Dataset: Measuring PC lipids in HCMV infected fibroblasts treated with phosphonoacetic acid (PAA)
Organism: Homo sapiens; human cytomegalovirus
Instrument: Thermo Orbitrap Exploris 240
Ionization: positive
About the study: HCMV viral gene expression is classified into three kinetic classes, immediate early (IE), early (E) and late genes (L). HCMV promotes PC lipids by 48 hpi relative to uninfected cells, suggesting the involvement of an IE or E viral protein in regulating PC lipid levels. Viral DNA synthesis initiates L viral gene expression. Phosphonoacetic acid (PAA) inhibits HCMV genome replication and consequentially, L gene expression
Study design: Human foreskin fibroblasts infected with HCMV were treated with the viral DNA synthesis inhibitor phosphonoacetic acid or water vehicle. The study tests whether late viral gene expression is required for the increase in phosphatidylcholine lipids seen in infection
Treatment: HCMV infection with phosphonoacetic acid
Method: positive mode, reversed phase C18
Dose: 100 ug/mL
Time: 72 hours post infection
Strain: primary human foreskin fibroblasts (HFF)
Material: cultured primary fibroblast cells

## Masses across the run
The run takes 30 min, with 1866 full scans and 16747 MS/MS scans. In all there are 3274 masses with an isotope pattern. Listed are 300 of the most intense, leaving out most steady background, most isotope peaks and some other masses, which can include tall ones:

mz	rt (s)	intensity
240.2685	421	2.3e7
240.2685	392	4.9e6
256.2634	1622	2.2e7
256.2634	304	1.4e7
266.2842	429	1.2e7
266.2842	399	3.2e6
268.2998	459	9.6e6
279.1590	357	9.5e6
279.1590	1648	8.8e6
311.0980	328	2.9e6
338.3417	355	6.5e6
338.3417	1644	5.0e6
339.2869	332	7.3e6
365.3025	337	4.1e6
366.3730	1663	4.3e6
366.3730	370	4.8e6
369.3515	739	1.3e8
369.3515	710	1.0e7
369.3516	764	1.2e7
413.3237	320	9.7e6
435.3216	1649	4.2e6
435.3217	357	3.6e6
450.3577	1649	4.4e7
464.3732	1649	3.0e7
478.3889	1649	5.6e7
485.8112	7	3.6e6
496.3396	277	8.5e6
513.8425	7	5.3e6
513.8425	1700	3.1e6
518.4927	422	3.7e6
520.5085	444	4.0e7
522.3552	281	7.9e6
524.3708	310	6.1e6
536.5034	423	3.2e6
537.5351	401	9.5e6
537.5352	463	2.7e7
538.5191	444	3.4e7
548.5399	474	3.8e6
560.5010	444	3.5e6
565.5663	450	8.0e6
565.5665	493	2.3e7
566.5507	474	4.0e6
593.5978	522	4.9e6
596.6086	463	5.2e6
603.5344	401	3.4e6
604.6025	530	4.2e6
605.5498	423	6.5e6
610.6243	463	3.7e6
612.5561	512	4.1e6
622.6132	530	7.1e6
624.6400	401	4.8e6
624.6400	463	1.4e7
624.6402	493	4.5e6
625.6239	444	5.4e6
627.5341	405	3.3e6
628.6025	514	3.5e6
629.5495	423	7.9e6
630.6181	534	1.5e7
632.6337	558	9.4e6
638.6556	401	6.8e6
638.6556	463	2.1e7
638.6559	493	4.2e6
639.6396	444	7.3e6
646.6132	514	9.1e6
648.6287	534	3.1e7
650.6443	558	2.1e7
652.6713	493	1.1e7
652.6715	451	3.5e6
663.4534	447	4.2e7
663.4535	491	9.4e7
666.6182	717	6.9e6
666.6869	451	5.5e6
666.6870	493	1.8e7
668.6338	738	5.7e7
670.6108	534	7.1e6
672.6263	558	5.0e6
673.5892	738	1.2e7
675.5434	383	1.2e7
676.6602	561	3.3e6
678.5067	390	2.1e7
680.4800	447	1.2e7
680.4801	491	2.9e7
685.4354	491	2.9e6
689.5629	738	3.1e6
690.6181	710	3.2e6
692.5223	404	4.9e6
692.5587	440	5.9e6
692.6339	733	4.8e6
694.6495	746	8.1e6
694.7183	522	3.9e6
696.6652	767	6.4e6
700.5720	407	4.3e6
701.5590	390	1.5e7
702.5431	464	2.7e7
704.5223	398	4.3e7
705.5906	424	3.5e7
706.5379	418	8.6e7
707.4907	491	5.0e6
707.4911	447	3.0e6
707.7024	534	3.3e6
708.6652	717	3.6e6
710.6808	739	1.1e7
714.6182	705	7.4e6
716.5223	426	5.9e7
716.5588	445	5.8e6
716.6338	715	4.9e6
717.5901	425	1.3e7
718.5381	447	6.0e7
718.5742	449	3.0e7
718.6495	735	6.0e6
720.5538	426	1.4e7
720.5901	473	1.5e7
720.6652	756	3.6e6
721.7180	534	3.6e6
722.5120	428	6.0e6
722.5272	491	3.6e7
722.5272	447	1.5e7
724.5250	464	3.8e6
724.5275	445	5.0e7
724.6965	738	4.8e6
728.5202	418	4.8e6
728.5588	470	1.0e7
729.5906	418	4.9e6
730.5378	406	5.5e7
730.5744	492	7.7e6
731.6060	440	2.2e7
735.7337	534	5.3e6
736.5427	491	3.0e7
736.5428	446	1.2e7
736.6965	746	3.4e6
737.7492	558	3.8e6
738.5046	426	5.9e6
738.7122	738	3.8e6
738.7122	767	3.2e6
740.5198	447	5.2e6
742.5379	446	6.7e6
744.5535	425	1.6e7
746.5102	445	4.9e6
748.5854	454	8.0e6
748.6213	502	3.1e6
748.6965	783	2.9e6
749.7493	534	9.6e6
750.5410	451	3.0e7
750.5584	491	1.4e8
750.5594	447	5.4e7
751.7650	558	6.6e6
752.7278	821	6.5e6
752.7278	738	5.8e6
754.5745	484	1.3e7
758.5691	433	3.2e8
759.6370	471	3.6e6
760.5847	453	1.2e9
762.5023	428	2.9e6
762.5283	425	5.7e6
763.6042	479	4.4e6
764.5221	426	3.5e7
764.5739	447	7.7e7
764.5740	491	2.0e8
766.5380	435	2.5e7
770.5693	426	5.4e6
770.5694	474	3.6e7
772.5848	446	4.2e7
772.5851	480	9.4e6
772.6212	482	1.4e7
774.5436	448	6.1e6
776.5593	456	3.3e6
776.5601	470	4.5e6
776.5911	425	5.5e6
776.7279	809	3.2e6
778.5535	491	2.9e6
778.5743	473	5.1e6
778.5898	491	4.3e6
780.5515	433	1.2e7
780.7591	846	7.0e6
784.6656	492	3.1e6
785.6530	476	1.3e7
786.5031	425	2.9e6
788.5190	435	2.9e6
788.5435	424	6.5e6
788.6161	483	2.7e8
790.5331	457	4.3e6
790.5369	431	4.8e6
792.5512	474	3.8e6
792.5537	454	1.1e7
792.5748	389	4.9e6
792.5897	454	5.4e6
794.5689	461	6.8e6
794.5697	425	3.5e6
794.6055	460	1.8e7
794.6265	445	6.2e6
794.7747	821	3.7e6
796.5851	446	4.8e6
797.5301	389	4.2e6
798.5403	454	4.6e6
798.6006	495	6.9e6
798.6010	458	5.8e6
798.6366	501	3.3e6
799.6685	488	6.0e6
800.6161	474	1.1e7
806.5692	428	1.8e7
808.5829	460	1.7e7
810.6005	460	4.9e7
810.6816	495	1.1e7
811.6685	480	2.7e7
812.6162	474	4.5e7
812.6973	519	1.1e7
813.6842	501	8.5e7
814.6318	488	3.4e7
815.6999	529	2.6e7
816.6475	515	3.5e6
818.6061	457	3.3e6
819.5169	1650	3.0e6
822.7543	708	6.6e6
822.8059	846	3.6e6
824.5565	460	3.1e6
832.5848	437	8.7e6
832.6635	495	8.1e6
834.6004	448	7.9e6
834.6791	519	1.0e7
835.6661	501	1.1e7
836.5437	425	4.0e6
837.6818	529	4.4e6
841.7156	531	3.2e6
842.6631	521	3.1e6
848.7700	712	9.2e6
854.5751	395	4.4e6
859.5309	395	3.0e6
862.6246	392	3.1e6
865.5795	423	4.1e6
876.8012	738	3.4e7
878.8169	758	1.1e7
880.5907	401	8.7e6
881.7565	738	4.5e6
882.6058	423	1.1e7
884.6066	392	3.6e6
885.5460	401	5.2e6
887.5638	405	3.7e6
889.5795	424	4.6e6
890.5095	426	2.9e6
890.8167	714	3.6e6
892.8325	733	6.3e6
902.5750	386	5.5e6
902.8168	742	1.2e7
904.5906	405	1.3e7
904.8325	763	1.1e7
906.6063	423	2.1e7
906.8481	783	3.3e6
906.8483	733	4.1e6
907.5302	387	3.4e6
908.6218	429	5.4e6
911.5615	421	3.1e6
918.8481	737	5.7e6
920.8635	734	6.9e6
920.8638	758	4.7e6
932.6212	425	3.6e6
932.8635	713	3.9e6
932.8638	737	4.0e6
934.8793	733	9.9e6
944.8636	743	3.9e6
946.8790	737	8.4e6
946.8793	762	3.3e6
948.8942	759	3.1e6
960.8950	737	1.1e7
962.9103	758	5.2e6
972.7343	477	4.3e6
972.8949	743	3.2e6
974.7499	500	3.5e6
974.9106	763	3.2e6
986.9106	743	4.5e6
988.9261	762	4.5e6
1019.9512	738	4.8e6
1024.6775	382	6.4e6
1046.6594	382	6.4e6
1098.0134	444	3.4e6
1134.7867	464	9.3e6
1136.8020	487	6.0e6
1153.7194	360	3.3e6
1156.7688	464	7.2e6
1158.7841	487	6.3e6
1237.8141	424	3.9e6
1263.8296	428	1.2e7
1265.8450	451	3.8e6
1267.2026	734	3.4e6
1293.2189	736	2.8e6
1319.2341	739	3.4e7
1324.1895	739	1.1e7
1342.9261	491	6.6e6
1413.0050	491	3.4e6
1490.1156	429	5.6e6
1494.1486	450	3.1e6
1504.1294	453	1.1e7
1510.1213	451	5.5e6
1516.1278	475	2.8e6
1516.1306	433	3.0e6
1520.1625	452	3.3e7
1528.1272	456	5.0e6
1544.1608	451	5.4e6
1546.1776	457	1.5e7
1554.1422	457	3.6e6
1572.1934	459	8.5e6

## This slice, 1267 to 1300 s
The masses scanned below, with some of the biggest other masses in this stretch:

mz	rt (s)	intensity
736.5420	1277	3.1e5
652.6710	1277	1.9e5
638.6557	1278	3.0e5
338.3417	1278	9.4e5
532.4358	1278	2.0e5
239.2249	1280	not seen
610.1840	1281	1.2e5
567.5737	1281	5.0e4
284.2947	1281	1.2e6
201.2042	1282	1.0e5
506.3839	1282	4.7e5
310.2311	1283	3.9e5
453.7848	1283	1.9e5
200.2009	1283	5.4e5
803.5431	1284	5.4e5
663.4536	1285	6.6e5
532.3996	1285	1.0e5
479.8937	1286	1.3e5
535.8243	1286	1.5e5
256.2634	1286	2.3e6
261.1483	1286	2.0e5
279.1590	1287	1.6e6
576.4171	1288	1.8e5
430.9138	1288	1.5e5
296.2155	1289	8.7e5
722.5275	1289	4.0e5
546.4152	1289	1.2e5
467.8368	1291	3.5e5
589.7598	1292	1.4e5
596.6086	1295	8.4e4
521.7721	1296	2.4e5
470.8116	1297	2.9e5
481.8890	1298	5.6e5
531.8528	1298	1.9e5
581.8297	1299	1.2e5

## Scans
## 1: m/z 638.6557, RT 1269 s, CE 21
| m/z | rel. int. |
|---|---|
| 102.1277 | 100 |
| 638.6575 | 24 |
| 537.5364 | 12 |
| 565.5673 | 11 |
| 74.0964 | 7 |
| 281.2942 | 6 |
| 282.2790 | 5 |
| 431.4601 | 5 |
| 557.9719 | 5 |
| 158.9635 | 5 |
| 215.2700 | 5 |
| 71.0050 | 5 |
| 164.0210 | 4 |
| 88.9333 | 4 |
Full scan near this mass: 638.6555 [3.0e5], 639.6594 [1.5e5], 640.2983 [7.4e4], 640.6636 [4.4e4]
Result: Tentative formulas, best first: C40H84N3O2+ 0.54. If C40H84N3O2+: assigned product ions: 565.5673 C36H73N2O2+, 537.5364 C34H69N2O2+, 282.2790 C18H36NO+, 281.2942 C18H37N2+, 102.1277 C6H16N+, 74.0964 C4H12N+. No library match.

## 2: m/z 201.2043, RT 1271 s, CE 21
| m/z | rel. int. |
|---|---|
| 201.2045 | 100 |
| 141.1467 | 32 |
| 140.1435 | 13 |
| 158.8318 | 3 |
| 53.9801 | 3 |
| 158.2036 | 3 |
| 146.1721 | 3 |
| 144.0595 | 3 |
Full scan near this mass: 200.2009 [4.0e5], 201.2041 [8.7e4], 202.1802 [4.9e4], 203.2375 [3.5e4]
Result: Ion formula C12H26NO+; adduct and structure open. What was isolated is the M+1 isotope of that ion.

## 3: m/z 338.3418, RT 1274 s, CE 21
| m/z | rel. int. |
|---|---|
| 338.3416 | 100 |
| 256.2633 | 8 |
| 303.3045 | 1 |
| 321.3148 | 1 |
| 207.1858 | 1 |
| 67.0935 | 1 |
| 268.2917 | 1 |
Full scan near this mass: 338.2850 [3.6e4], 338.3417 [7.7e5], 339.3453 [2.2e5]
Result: C22H44NO+; most likely C22H43NO as [M+H]+. No structure assigned.
Peak assignments:
- 256.2633: C16H34NO+ (loss of C6H10)
- 303.3045: C22H39+ (loss of H2O + NH3)
- 321.3148: C22H41O+ (loss of NH3)
- 338.3416: precursor

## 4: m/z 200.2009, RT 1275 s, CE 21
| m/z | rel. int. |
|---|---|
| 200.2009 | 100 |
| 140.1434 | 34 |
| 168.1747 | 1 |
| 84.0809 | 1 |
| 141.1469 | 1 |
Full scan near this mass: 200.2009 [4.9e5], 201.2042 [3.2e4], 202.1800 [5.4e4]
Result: C12H26NO+; most likely C12H25NO as [M+H]+. No structure assigned.
Peak assignments:
- 140.1434: C9H18N+ (loss of C3H8O)
- 200.2009: precursor

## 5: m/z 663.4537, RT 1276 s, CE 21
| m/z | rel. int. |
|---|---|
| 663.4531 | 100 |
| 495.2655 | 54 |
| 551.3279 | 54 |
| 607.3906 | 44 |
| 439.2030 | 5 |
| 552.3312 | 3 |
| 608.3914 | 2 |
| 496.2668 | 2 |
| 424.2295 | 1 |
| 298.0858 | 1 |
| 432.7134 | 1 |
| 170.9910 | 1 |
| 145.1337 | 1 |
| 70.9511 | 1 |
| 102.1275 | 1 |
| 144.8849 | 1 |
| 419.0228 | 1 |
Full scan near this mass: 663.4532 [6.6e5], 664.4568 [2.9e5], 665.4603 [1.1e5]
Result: [M+H]+ of C42H63O4P, probably Tris(2,4-di-tert-butylphenyl)phosphate, CC(C)(C)c1ccc(OP(=O)(Oc2ccc(C(C)(C)C)cc2C(C)(C)C)Oc2ccc(C(C)(C)C)cc2C(C)(C)C)c(C(C)(C)C)c1. Class: Organic phosphoric acids and derivatives.
Peak assignments:
- 439.2030: C26H32O4P+
- 495.2655: C30H40O4P+
- 551.3279: C34H48O4P+
- 607.3906: C38H56O4P+ (loss of C4H8)
- 663.4531: precursor
Candidates for C42H63O4P [M+H]+, with the chance of each:
- Tris(2,4-di-tert-butylphenyl)phosphate, CC(C)(C)c1ccc(OP(=O)(Oc2ccc(C(C)(C)C)cc2C(C)(C)C)Oc2ccc(C(C)(C)C)cc2C(C)(C)C)c(C(C)(C)C)c1, p=0.81
- none of these, p=0.19

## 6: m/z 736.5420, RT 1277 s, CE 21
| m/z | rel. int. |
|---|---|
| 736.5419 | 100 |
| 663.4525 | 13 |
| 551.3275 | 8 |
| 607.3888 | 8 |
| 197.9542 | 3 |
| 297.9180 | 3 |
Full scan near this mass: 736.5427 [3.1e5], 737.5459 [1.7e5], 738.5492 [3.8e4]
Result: Ion formula probably C51H71NNaO+. This scan alone may not settle the call.
Peak assignments:
- 551.3275: C39H44NaO+
- 663.4525: C47H60NaO+ (loss of C4H11N)
- 736.5419: precursor

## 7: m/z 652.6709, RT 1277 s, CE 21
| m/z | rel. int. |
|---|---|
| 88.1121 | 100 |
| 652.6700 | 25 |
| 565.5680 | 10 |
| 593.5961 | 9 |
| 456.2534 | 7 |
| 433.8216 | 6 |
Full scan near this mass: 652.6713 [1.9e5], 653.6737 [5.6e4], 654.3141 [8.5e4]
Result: Tentative formulas, best first: C41H86N3O2+ 0.27. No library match.

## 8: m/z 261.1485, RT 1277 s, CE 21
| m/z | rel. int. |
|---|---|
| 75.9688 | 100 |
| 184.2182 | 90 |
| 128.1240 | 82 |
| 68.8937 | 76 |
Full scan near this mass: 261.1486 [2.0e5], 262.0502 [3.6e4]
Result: Ion formula probably C16H21O3+. This scan alone may not settle the call.

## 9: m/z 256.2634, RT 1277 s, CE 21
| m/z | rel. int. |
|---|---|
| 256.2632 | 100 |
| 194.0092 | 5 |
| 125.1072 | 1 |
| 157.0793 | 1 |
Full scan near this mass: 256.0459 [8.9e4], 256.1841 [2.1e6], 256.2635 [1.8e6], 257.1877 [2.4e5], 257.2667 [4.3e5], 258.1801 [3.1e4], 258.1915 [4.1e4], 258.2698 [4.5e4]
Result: Ion formula C16H34NO+; adduct and structure open. Possibly formed in the source. The spectrum may be mixed.

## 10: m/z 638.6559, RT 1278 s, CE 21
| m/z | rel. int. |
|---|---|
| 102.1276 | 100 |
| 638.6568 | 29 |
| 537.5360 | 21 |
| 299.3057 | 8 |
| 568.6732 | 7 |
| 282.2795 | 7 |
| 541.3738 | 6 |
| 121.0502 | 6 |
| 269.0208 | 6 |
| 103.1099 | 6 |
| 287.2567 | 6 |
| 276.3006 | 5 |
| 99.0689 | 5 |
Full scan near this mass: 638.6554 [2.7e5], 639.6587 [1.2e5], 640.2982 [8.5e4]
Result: Tentative formulas, best first: C40H84N3O2+ 0.45. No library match.

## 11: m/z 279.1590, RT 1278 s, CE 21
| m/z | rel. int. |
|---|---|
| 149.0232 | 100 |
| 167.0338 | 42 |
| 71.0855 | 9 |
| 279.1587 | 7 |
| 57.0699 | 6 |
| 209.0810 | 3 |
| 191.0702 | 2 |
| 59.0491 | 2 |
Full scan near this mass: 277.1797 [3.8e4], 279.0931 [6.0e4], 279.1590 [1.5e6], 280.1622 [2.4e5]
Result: Tentatively MEHP, CCCCC(CC)COC(=O)c1ccccc1C(=O)O (C16H22O4, [M+H]+). Class: Benzene and substituted derivatives.
Peak assignments:
- 57.0699: C4H9+
- 71.0855: C5H11+
- 149.0232: C8H5O3+
- 167.0338: C8H7O4+
- 279.1587: precursor
Candidates for C16H22O4 [M+H]+, with the chance of each:
- MEHP, CCCCC(CC)COC(=O)c1ccccc1C(=O)O, p=0.67
- Octyl hydrogen phthalate, CCCCCCCCOC(=O)c1ccccc1C(=O)O, p=0.04
- none of these, p=0.29

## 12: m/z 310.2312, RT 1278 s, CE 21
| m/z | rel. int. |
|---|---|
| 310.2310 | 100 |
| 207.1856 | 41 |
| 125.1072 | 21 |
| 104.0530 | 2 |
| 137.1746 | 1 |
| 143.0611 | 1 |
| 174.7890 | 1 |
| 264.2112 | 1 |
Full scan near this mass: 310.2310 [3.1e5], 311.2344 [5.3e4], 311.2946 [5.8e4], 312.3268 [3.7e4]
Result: Tentatively N,N'-dicyclohexylthiomorpholine-4-carboximidamide, C1CCC(N=C(NC2CCCCC2)N2CCSCC2)CC1 (C17H31N3S, [M+H]+).
Peak assignments:
- 104.0530: C4H10NS+
- 125.1072: C7H13N2+
- 207.1856: C13H23N2+
- 310.2310: precursor
Candidates for C17H31N3S [M+H]+, with the chance of each:
- N,N'-dicyclohexylthiomorpholine-4-carboximidamide, C1CCC(N=C(NC2CCCCC2)N2CCSCC2)CC1, p=0.57
- none of these, p=0.43

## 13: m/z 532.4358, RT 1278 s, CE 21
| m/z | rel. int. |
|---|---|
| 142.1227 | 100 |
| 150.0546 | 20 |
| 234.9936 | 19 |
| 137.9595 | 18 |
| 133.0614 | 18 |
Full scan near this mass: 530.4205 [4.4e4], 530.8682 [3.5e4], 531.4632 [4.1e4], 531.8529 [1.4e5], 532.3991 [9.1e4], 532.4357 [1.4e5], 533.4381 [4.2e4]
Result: Tentative formulas, best first: C33H58NO4+ 0.73. If C33H58NO4+: assigned ions: 150.0546 C8H8NO2+, 142.1227 C8H16NO+. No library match. The spectrum may be mixed.

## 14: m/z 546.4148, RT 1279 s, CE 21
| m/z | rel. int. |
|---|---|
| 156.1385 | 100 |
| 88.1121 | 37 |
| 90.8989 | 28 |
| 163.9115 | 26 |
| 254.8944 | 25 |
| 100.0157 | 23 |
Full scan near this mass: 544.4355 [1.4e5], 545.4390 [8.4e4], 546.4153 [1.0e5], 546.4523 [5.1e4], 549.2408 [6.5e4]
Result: Tentative formulas, best first: C33H56NO5+ 0.32. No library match.

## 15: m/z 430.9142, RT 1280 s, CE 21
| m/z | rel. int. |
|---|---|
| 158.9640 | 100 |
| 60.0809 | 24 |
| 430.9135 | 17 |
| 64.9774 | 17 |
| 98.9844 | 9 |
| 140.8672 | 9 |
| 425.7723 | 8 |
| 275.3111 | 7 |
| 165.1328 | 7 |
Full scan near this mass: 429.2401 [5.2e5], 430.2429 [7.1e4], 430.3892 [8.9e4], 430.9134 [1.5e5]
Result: Reads as salt cluster ion. The spectrum may be mixed.

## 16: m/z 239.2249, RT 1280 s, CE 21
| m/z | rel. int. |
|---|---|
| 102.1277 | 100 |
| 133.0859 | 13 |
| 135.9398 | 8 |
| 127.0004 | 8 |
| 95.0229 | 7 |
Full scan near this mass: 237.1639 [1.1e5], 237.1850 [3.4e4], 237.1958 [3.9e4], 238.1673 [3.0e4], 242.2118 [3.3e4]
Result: No confident formula. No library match.

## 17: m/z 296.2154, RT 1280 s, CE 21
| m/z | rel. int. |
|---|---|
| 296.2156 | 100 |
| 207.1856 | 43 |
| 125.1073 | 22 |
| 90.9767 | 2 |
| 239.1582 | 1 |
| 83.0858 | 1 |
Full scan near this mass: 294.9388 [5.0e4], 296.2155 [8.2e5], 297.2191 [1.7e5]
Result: Tentative formulas, best first: C16H30N3S+ 0.82. Top candidate: [M+H]+ of C16H29N3S. If C16H30N3S+: fragment formulas: 207.1856 C13H23N2+, 125.1073 C7H13N2+. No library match.

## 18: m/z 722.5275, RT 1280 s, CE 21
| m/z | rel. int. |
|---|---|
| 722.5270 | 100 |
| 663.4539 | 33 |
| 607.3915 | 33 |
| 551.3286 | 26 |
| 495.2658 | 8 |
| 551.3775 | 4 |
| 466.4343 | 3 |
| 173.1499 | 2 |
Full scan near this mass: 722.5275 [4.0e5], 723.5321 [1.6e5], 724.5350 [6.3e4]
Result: Losses from the precursor: C3H9N to 663.4539. No confident formula. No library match.

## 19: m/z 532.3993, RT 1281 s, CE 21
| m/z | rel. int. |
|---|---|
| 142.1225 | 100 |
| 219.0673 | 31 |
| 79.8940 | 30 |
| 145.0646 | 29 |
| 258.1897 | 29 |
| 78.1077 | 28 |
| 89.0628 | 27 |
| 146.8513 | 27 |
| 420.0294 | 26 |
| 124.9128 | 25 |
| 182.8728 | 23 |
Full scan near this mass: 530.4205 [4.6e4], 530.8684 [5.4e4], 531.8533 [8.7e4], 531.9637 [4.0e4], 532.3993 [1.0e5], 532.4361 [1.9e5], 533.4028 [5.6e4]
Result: Ion formula probably C32H54NO5+. This scan alone may not settle the call. Much of the strong signal is not assigned to this ion. The spectrum may be mixed.

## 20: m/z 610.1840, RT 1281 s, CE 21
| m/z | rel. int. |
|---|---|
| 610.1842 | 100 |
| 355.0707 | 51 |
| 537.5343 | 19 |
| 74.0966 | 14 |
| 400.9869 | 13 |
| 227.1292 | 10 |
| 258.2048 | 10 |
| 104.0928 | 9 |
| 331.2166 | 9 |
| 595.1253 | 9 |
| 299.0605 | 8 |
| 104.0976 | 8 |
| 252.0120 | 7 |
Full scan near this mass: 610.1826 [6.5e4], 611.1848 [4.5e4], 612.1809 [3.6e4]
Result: Reads as siloxane background ion. This scan alone may not settle the call.

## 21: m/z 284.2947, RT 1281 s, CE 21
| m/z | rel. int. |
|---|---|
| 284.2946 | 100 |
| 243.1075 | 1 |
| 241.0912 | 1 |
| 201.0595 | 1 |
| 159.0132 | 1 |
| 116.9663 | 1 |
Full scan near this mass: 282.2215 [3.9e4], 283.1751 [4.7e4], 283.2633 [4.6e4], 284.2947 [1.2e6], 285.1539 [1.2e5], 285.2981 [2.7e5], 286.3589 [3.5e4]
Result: Ion formula probably C18H38NO+. This scan alone may not settle the call.

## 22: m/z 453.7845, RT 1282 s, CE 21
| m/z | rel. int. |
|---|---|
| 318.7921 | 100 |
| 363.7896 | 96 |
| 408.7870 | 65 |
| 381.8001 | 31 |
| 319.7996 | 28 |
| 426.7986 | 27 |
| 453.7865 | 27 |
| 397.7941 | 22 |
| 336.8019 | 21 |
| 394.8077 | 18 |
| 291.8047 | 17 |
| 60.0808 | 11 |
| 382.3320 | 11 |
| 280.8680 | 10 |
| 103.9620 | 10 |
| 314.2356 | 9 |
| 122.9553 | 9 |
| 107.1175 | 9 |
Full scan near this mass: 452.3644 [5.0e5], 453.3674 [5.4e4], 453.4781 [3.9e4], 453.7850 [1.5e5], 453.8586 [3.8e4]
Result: Reads as inorganic or metal-containing ion.

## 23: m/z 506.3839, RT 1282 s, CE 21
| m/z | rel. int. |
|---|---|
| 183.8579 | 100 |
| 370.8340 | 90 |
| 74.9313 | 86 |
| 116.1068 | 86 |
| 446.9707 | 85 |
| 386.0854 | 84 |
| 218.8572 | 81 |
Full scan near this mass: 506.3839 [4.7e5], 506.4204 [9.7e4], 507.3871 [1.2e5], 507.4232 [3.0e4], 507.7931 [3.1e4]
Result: Ion formula probably C30H52NO5+. This scan alone may not settle the call. Much of the strong signal is not assigned to this ion.

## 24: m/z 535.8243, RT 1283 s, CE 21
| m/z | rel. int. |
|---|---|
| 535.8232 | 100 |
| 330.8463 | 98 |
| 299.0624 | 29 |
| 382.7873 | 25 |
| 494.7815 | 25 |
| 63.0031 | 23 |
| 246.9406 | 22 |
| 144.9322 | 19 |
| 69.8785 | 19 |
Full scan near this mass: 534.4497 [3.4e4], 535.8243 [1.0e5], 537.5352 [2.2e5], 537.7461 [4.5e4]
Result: Reads as inorganic or metal-containing ion.

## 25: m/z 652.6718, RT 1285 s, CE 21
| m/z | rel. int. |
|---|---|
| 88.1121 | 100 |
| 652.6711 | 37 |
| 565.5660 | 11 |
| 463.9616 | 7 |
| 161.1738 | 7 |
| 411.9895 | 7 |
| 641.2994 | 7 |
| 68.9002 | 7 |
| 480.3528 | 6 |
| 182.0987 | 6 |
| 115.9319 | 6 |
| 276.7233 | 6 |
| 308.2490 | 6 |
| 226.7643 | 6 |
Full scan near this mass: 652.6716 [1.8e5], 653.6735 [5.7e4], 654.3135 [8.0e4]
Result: Tentative formulas, best first: C41H86N3O2+ 0.11. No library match.

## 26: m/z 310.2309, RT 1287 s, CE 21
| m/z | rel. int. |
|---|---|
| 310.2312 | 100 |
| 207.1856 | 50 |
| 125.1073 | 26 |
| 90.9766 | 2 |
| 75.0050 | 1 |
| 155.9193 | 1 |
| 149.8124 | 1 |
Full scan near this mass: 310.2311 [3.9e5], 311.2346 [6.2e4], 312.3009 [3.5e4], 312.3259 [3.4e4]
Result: Ion formula probably C17H32N3S+.
Peak assignments:
- 125.1073: C7H13N2+
- 207.1856: C13H23N2+
- 310.2312: precursor
Candidates for C17H31N3S [M+H]+, with the chance of each:
- N,N'-dicyclohexylthiomorpholine-4-carboximidamide, C1CCC(N=C(NC2CCCCC2)N2CCSCC2)CC1, p=0.46
- none of these, p=0.54

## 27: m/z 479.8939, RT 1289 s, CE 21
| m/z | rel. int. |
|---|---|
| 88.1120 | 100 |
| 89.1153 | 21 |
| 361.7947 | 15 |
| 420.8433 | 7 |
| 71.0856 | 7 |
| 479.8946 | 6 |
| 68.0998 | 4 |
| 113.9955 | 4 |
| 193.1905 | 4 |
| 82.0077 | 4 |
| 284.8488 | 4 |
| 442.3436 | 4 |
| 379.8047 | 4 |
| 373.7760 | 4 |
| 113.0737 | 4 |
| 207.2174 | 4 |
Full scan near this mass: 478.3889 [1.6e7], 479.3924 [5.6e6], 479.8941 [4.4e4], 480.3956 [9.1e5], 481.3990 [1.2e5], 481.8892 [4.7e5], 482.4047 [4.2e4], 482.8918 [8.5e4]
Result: No confident formula. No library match. The spectrum may be mixed.

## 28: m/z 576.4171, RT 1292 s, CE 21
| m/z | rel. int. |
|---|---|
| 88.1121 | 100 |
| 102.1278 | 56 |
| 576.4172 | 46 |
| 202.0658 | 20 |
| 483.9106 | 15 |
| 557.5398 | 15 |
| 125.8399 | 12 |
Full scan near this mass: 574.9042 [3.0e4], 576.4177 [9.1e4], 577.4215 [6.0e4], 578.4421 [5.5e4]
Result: No confident formula. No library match.

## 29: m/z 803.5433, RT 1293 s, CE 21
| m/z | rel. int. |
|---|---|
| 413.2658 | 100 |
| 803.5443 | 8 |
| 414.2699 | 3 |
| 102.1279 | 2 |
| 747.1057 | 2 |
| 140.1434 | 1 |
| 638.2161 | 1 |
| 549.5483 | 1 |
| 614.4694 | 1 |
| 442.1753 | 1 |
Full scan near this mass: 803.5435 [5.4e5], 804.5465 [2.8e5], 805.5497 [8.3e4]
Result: Ion formula probably C48H76NaO8+.
Peak assignments:
- 413.2658: C24H38NaO4+
- 803.5443: precursor

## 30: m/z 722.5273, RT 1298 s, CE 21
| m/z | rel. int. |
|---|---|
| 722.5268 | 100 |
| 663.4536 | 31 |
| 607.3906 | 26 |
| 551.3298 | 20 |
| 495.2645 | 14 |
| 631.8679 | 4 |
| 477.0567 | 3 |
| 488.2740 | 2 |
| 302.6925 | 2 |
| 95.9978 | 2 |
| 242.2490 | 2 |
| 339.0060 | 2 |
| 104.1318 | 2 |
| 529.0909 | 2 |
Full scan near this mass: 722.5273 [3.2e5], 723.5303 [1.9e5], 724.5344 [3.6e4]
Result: Losses from the precursor: C3H9N to 663.4536. Tentative formulas, best first: C45H73NO4P+ 0.38. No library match.

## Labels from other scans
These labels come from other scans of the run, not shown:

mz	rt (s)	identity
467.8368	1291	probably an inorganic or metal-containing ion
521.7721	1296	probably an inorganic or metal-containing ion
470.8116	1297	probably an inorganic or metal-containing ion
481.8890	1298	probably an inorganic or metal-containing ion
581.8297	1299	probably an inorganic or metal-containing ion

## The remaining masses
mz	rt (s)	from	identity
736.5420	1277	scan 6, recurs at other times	tentatively C51H71NNaO+ (perhaps background, or a peak's tail)
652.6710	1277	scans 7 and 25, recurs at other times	unlabelled (perhaps background, or a peak's tail)
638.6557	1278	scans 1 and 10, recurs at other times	unlabelled (perhaps background, or a peak's tail)
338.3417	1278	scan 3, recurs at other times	probably C22H43NO [M+H]+ (perhaps background, or a peak's tail)
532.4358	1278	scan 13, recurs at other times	unlabelled (perhaps background, or a peak's tail)
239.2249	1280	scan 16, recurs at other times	unlabelled (perhaps background, or a peak's tail)
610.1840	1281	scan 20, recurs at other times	probably a siloxane background ion (perhaps background, or a peak's tail)
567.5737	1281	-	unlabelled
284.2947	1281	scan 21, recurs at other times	tentatively C18H38NO+ (perhaps background, or a peak's tail)
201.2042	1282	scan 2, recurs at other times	perhaps an isotope peak of C12H26NO+ (perhaps background, or a peak's tail)
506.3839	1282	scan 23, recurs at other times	tentatively C30H52NO5+ (the spectrum may be mixed) (perhaps background, or a peak's tail)
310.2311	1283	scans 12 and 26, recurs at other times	tentatively N,N'-dicyclohexylthiomorpholine-4-carboximidamide, C17H31N3S [M+H]+ (perhaps background, or a peak's tail)
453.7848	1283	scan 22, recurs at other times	probably an inorganic or metal-containing ion (perhaps background, or a peak's tail)
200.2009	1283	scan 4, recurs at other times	probably C12H25NO [M+H]+ (perhaps background, or a peak's tail)
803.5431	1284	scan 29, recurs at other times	tentatively C48H76NaO8+ (perhaps background, or a peak's tail)
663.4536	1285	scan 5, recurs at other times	likely Tris(2,4-di-tert-butylphenyl)phosphate, C42H63O4P [M+H]+, usually a lab contaminant (perhaps background, or a peak's tail)
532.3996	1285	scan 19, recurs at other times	tentatively C32H54NO5+ (the spectrum may be mixed) (perhaps background, or a peak's tail)
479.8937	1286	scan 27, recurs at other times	unlabelled (perhaps background, or a peak's tail)
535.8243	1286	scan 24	probably an inorganic or metal-containing ion
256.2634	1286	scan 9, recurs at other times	probably C16H34NO+ (the spectrum may be mixed) (perhaps background, or a peak's tail)
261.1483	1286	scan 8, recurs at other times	tentatively C16H21O3+ (perhaps background, or a peak's tail)
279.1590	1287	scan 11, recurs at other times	tentatively MEHP, C16H22O4 [M+H]+, usually a lab contaminant (perhaps background, or a peak's tail)
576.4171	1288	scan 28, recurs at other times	unlabelled (perhaps background, or a peak's tail)
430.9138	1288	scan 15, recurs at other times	probably a salt cluster ion (perhaps background, or a peak's tail)
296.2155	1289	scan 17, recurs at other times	unlabelled (perhaps background, or a peak's tail)
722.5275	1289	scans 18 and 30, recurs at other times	unlabelled (perhaps background, or a peak's tail)
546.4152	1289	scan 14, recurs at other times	unlabelled (perhaps background, or a peak's tail)
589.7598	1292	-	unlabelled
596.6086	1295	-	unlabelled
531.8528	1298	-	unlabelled